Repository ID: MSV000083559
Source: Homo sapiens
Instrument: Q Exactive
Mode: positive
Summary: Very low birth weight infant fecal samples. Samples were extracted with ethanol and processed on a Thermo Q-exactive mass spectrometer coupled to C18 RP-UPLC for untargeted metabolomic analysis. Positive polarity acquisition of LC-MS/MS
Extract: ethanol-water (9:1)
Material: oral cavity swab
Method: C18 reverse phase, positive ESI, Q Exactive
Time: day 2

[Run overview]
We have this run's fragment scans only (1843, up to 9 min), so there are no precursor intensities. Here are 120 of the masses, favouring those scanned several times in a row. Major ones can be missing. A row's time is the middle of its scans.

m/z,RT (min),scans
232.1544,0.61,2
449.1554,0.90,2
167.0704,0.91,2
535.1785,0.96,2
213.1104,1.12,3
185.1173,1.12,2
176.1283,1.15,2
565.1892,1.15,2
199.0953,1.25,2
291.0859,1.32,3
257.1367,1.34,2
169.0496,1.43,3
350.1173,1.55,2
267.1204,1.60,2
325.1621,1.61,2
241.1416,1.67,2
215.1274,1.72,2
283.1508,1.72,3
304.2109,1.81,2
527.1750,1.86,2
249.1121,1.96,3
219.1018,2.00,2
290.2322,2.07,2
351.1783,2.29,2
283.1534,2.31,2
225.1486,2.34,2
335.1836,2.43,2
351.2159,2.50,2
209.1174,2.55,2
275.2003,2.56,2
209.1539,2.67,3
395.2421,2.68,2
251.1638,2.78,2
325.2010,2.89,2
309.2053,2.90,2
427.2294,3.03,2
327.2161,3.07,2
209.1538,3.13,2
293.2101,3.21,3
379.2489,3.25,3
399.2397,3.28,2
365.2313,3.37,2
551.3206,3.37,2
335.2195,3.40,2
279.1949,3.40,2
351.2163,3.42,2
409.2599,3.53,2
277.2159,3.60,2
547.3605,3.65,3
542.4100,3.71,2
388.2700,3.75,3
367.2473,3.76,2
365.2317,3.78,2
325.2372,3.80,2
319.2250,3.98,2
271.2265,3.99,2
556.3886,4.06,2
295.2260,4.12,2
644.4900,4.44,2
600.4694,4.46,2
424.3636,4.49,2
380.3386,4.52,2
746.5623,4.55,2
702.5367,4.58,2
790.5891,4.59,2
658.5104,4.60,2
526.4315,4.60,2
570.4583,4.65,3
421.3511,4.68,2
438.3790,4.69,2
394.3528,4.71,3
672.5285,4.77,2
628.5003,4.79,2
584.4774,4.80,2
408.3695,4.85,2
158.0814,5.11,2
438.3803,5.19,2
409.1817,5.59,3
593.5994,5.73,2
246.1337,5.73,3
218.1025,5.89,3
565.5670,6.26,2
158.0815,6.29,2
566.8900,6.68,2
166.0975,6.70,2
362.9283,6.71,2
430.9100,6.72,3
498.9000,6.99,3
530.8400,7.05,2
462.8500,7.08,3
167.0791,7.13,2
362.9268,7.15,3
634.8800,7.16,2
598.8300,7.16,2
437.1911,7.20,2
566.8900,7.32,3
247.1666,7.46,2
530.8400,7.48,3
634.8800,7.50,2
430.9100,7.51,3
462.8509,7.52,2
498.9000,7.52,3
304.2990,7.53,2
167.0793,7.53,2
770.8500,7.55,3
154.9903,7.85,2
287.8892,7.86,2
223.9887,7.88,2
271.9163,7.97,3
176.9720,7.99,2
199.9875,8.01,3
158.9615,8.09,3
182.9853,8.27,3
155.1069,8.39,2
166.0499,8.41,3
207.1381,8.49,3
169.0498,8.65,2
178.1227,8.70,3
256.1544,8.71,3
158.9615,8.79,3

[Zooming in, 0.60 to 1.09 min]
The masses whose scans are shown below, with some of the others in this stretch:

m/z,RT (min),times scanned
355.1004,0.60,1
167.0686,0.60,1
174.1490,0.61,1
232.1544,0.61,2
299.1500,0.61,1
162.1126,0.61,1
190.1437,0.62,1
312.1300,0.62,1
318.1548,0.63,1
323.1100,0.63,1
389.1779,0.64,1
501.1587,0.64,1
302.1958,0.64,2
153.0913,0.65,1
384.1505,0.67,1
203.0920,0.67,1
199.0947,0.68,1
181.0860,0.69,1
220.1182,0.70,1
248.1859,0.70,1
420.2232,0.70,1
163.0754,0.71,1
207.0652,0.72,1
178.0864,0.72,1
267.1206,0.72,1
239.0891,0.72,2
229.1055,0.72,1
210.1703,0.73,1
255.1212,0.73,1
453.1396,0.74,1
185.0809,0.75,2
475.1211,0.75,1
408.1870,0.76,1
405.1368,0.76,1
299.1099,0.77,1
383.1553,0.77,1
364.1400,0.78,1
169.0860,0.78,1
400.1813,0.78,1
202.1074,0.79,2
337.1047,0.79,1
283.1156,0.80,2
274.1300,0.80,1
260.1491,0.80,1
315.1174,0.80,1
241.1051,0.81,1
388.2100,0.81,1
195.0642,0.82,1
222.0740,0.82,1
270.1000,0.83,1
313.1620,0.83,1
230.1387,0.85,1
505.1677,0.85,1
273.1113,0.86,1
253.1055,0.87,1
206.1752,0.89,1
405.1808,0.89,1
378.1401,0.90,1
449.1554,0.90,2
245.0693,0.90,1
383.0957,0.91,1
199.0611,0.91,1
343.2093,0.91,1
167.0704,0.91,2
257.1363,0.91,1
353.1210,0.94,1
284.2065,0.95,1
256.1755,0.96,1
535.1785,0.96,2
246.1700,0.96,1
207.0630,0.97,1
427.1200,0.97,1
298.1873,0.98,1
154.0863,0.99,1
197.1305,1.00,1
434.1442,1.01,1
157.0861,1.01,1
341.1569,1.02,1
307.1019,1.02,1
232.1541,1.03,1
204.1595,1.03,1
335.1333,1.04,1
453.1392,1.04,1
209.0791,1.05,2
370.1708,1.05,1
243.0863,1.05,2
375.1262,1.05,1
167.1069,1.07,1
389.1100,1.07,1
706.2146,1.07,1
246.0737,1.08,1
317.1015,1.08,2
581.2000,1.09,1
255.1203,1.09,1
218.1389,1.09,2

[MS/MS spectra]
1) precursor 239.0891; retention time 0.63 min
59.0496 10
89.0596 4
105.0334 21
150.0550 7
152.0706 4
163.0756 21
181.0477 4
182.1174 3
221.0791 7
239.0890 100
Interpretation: Ion formula probably C10H16NaO5+.

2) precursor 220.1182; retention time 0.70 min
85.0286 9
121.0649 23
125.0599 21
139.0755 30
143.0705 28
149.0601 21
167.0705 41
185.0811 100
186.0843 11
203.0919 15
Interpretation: The ion is C9H18NO5+.

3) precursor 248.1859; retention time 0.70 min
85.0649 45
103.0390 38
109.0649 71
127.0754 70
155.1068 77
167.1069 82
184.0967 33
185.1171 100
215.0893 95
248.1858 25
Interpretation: Ion formula probably C12H26NO4+.

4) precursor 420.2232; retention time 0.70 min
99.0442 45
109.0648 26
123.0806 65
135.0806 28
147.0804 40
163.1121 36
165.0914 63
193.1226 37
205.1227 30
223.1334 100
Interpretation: Ion C19H34NO9+, likely [M+NH4]+ of C19H30O9; structure open.

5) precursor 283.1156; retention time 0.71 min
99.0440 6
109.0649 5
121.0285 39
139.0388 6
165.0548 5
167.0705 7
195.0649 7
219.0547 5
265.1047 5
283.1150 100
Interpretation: Ion C12H20NaO6+, likely [M+Na]+ of C12H20O6; structure open.

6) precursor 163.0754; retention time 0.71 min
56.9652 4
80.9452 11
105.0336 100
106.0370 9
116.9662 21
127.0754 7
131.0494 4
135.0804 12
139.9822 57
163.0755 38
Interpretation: Ion C10H11O2+, likely [M+H]+ of C10H10O2; structure open.
Structure candidates for C10H10O2 [M+H]+, most likely first:
  14% Benzoylacetone, CC(=O)CC(=O)c1ccccc1
  10% Allyl benzoate, C=CCOC(=O)c1ccccc1
  76% none of these

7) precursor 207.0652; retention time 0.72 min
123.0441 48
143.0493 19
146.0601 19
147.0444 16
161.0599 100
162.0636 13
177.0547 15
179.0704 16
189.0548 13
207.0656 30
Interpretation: The ion is C11H11O4+.

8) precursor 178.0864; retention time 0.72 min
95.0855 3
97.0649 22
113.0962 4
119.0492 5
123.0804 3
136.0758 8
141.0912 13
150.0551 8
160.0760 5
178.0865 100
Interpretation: The ion is C10H12NO2+.

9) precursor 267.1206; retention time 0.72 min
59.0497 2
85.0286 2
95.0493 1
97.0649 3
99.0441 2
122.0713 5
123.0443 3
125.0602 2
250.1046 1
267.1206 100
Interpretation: Ion C12H20NaO5+, likely [M+Na]+ of C12H20O5; structure open. A better scan would help confirm this.

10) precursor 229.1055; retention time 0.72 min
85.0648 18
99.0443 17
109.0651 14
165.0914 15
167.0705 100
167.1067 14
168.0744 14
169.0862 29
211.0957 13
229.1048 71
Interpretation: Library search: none. No confident formula. Neutral losses: H2O to 211.0957. Small ions: 109.0651 C7H9O+, 99.0443 C5H7O2+.

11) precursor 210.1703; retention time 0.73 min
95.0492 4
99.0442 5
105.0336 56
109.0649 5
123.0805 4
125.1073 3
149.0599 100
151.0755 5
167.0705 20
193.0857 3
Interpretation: Ion formula probably C9H24NO4+. The call may need more than this one scan. Much of the strong signal is not assigned to this ion.

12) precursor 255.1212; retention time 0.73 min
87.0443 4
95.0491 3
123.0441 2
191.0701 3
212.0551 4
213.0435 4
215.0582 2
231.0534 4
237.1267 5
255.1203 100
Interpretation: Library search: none. No confident formula. Small ions: 87.0443 C4H7O2+.

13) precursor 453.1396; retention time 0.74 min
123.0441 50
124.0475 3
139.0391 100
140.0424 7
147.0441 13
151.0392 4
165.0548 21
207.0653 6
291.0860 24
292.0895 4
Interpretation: Tentatively Catechin 7-O-glucopyranoside, OCC1OC(Oc2cc(O)c3c(c2)OC(c2ccc(O)c(O)c2)C(O)C3)C(O)C(O)C1O or a related isomer (C21H24O11, [M+H]+).

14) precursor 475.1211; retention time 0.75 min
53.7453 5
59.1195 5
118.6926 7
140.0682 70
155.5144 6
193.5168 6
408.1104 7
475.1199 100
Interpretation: Elutes with scan 13, and together they fit one molecule, C21H24O11, as [M+H]+ there and [M+Na]+ here. The ion is then C21H24NaO11+.

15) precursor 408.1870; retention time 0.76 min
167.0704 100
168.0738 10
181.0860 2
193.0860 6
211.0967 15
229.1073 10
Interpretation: Tentatively COc1cc(CC(O)CO)cc(OC)c1OC1OC(CO)C(O)C(O)C1O or a related isomer (C17H26O10, [M+NH4]+).

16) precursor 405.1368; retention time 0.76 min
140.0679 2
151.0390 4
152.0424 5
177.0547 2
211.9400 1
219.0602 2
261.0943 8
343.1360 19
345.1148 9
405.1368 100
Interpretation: Ion C15H26NaO11+, likely [M+Na]+ of C15H26O11; structure open. Another ion of the same compound would help confirm this.

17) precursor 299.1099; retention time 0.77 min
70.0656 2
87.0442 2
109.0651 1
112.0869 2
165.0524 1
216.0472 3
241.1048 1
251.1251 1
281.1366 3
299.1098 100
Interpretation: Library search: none. No confident formula. Small ions: 112.0869 C5H10N3+, 109.0651 C7H9O+, 87.0442 C4H7O2+, 70.0656 C4H8N+. Commonly read as 70.0656 (proline immonium), though other structures fit.

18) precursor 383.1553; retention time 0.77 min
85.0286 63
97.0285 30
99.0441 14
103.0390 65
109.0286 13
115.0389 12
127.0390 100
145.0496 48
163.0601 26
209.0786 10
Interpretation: Appears at about the same time as scan 16, and the two masses fit one molecule, C15H26O11, as [M+Na]+ there and [M+H]+ here. So this ion is probably C15H27O11+.

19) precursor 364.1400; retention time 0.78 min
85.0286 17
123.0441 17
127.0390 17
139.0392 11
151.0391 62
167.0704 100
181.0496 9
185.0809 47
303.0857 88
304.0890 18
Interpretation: Ion formula probably C18H22NO7+.

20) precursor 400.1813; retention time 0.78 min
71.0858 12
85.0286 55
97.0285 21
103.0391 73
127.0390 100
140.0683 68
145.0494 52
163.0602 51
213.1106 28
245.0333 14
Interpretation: Elutes with scan 16, and the two masses fit one molecule, C15H26O11, as [M+Na]+ there and [M+NH4]+ here. The ion is then C15H30NO11+.
Structure candidates for C15H26O11 [M+NH4]+, most likely first:
  6% C=CCOC1OC(CO)C(OC2OC(CO)C(O)C(O)C2O)C(O)C1O
  5% CC(CO)OC1OC(COC(=O)CC(C)(O)CC(=O)O)C(O)C(O)C1O (in silico)
  5% C=CCOC1OC(COC2OC(CO)C(O)C(O)C2O)C(O)C(O)C1O
  84% none of these

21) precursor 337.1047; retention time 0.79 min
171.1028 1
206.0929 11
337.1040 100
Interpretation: Ion formula probably C18H18NaO5+. A better scan would help confirm this.

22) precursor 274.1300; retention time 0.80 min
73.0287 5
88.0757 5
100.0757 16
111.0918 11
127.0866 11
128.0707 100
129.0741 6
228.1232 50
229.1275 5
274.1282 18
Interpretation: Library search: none. Tentative formulas, best first: C12H20NO6+ 0.20. Small ions: 111.0918 C6H11N2+.

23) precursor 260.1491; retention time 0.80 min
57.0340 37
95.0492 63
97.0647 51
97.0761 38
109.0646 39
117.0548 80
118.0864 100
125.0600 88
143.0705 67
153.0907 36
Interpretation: Ion formula probably C12H22NO5+.

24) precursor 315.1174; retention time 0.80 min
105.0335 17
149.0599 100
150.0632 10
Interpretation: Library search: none. Tentative formulas, best first: C13H19N2O7+ 0.09.

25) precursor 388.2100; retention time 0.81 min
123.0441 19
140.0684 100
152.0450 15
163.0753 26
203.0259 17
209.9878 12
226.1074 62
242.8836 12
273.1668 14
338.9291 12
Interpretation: Ion formula probably C22H30NO5+. A better scan would help confirm this.

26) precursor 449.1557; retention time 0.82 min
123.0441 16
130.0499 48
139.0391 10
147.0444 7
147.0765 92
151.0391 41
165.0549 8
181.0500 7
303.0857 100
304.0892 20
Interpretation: Ion C21H25N2O9+, likely [M+H]+ of C21H24N2O9; structure open.
Structure candidates for C21H24N2O9 [M+H]+, most likely first:
  15% NC(=O)CCC(NCc1c(O)cc(O)c2c1OC(c1ccc(O)c(O)c1)C(O)C2)C(=O)O (in silico)
  85% none of these

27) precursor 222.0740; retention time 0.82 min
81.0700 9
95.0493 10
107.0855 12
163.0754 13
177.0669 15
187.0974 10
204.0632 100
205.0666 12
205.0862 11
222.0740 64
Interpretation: Ion C9H13NNaO4+, likely [M+Na]+ of C9H13NO4; structure open. A better scan would help confirm this.

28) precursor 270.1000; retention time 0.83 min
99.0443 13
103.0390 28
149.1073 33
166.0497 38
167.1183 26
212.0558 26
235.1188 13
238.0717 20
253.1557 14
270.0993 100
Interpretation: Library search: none. No confident formula. Small ions: 167.1183 C9H15N2O+, 149.1073 C9H13N2+, 103.0390 C4H7O3+, 99.0443 C5H7O2+.

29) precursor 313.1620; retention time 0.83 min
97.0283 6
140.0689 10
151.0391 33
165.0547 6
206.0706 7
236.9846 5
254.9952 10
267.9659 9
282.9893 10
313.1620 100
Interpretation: Ion formula probably C14H26NaO6+. A better scan would help confirm this.

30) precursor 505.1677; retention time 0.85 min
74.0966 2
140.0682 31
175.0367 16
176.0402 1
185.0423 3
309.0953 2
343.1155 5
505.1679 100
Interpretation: Ion formula probably C23H30NaO11+.

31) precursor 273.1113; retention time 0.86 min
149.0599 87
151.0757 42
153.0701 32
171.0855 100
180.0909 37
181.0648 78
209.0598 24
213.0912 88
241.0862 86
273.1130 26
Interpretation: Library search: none. No confident formula. Neutral losses: CH4O to 241.0862, C2H4O2 to 213.0912.

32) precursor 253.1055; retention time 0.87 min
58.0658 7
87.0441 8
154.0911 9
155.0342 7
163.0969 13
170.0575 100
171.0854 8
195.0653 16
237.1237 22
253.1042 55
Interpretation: Ion formula probably C11H18NaO5+. A better scan would help confirm this.

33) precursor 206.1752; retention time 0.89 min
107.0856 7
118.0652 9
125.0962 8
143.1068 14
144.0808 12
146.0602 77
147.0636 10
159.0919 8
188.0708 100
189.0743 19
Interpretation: Ion formula probably C10H24NO3+. A better scan would help confirm this. Much of the strong signal is not assigned to this ion.

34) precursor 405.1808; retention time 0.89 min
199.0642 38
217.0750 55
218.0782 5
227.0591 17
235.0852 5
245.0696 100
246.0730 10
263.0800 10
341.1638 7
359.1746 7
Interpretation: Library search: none. Tentative formulas, best first: C16H29N4O6S+ 0.24.

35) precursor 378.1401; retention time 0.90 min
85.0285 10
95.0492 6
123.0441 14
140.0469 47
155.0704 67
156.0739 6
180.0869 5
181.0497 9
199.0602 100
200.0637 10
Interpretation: [M+NH4]+ of C15H20O10: Glucosyringic acid, COc1cc(C(=O)O)cc(OC)c1OC1OC(CO)C(O)C(O)C1O, or an isomer much like it. Likely class: Tannins.
Structure candidates for C15H20O10 [M+NH4]+, most likely first:
  40% Glucosyringic acid, COc1cc(C(=O)O)cc(OC)c1OC1OC(CO)C(O)C(O)C1O
  12% Benzoic acid + 1O, 2MeO, O-Hex, COc1cc(C(=O)OC2OC(CO)C(O)C(O)C2O)cc(OC)c1O
  48% none of these

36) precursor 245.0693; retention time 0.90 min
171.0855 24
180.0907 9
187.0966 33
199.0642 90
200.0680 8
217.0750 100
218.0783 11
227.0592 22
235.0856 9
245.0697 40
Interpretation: Reads as metal adduct ion.

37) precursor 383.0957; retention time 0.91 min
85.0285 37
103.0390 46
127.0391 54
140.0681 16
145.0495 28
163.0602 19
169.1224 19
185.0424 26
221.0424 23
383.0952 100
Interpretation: Appears at about the same time as scan 35, and the two masses fit one molecule, C15H20O10, as [M+NH4]+ there and [M+Na]+ here. The ion is then C15H20NaO10+.

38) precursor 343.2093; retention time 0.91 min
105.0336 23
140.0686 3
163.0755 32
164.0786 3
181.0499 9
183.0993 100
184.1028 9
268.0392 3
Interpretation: The ion is C16H32NaO6+.

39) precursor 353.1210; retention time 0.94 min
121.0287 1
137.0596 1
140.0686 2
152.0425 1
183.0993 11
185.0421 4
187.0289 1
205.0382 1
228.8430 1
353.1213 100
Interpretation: Ion C15H22NaO8+, likely [M+Na]+ of C15H22O8; structure open.

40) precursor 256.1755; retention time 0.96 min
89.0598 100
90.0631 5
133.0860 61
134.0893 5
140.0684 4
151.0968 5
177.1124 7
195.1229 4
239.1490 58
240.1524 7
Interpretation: C10H22O6, seen as [M+NH4]+; assigned to pentaethylene glycol, OCCOCCOCCOCCOCCO. Likely class: Organooxygen compounds.
Structure candidates for C10H22O6 [M+NH4]+, most likely first:
  91% pentaethylene glycol, OCCOCCOCCOCCOCCO
  9% none of these

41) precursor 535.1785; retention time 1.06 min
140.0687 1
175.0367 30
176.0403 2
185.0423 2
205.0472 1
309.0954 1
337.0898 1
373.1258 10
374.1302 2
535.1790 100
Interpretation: The ion is C24H32NaO12+.

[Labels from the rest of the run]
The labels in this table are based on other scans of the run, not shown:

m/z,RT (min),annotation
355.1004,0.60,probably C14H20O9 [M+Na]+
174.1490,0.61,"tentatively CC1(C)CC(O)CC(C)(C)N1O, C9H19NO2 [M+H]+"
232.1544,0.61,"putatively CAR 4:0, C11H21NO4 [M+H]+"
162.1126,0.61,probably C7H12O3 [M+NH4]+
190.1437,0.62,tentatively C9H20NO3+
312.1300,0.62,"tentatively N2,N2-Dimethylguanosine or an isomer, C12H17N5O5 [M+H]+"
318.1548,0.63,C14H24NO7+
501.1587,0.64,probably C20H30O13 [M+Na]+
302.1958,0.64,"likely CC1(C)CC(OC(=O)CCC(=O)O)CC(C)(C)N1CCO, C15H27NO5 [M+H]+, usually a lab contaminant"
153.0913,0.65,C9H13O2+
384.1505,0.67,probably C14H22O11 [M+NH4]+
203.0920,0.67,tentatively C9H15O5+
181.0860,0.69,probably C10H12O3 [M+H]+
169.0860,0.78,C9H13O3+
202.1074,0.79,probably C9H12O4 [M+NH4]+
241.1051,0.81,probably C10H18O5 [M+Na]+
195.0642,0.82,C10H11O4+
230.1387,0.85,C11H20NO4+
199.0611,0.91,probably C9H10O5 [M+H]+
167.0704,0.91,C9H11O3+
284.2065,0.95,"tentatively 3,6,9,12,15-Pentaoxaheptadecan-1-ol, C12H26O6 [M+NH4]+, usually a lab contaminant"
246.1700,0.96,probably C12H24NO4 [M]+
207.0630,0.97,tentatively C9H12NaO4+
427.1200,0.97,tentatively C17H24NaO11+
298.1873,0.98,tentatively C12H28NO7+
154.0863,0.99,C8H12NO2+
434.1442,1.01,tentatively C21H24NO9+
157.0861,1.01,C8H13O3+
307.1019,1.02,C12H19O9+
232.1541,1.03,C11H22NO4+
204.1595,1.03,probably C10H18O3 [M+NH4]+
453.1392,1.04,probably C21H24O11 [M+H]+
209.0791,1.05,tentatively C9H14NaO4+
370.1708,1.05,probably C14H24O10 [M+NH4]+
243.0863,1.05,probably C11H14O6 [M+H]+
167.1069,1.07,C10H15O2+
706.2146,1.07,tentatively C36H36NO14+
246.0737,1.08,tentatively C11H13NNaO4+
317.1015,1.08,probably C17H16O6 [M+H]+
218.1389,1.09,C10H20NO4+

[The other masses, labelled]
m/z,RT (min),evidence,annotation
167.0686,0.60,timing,probably [M+Na]+ of the molecule that gives 162.1126 (C7H12O3)
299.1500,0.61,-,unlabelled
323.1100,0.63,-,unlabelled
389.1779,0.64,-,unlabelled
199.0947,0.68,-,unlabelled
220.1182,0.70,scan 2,C9H18NO5+
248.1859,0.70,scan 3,tentatively C12H26NO4+
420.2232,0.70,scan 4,probably C19H30O9 [M+NH4]+
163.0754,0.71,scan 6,probably C10H10O2 [M+H]+
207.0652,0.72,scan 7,C11H11O4+
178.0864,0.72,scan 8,C10H12NO2+
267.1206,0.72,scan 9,probably C12H20O5 [M+Na]+
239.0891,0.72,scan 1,tentatively C10H16NaO5+
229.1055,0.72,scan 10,unlabelled
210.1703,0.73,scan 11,tentatively C9H24NO4+ (the spectrum may be mixed)
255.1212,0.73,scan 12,unlabelled
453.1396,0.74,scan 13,"tentatively Catechin 7-O-glucopyranoside or an isomer, C21H24O11 [M+H]+"
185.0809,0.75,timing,probably [M+H]+ of the molecule that gives 202.1074 (C9H12O4)
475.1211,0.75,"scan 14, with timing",probably [M+Na]+ of the molecule that gives 453.1396 (tentatively Catechin 7-O-glucopyranoside or an isomer)
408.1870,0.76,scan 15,"tentatively COc1cc(CC(O)CO)cc(OC)c1OC1OC(CO)C(O)C(O)C1O or an isomer, C17H26O10 [M+NH4]+"
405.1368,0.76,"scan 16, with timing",probably [M+Na]+ of the molecule that gives 383.1553 (C15H26O11)
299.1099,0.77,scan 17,unlabelled
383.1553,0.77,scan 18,probably C15H26O11 [M+H]+
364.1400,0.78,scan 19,tentatively C18H22NO7+
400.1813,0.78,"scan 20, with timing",probably [M+NH4]+ of the molecule that gives 383.1553 (C15H26O11)
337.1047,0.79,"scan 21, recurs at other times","tentatively C18H18NaO5+ (perhaps background, or a peak's tail)"
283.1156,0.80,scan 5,probably C12H20O6 [M+Na]+
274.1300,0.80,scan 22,unlabelled
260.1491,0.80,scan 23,tentatively C12H22NO5+
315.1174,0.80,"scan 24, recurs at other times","unlabelled (perhaps background, or a peak's tail)"
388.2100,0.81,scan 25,tentatively C22H30NO5+
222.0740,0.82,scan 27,probably C9H13NO4 [M+Na]+
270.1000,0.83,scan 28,unlabelled
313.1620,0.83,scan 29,tentatively C14H26NaO6+
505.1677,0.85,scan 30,tentatively C23H30NaO11+
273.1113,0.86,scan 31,unlabelled
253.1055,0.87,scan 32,tentatively C11H18NaO5+
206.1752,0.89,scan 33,tentatively C10H24NO3+ (the spectrum may be mixed)
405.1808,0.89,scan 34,unlabelled
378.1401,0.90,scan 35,"Glucosyringic acid or an isomer, C15H20O10 [M+NH4]+"
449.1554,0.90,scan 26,probably C21H24N2O9 [M+H]+
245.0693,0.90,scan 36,probably a metal adduct ion
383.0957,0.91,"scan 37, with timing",probably [M+Na]+ of the molecule that gives 378.1401 (Glucosyringic acid or an isomer)
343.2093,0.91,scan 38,C16H32NaO6+
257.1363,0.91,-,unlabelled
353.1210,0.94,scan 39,probably C15H22O8 [M+Na]+
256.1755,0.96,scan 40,"pentaethylene glycol, C10H22O6 [M+NH4]+, usually a lab contaminant"
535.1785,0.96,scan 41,C24H32NaO12+
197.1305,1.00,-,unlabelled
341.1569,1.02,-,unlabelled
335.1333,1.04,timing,probably [M+H-H2O]+ of the molecule that gives 370.1708 (C14H24O10)
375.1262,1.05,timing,probably [M+Na]+ of the molecule that gives 370.1708 (C14H24O10)
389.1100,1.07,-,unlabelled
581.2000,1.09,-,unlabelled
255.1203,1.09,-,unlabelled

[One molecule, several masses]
- At 0.61 min, 2 masses probably come from one molecule, C7H12O3: 162.1126 [M+NH4]+ and 167.0686 [M+Na]+.
- At 0.74 min, 2 masses probably come from one molecule, tentatively Catechin 7-O-glucopyranoside or an isomer (C21H24O11): 453.1396 [M+H]+ and 475.1211 [M+Na]+.
- At 0.77 min, 3 masses probably come from one molecule, C15H26O11: 383.1553 [M+H]+, 405.1368 [M+Na]+ and 400.1813 [M+NH4]+.
- At 0.79 min, 2 masses probably come from one molecule, C9H12O4: 202.1074 [M+NH4]+ and 185.0809 [M+H]+.
- At 0.90 min, 2 masses probably come from one molecule, Glucosyringic acid or an isomer (C15H20O10): 378.1401 [M+NH4]+ and 383.0957 [M+Na]+.
- At 1.05 min, 3 masses probably come from one molecule, C14H24O10: 370.1708 [M+NH4]+, 375.1262 [M+Na]+ and 335.1333 [M+H-H2O]+.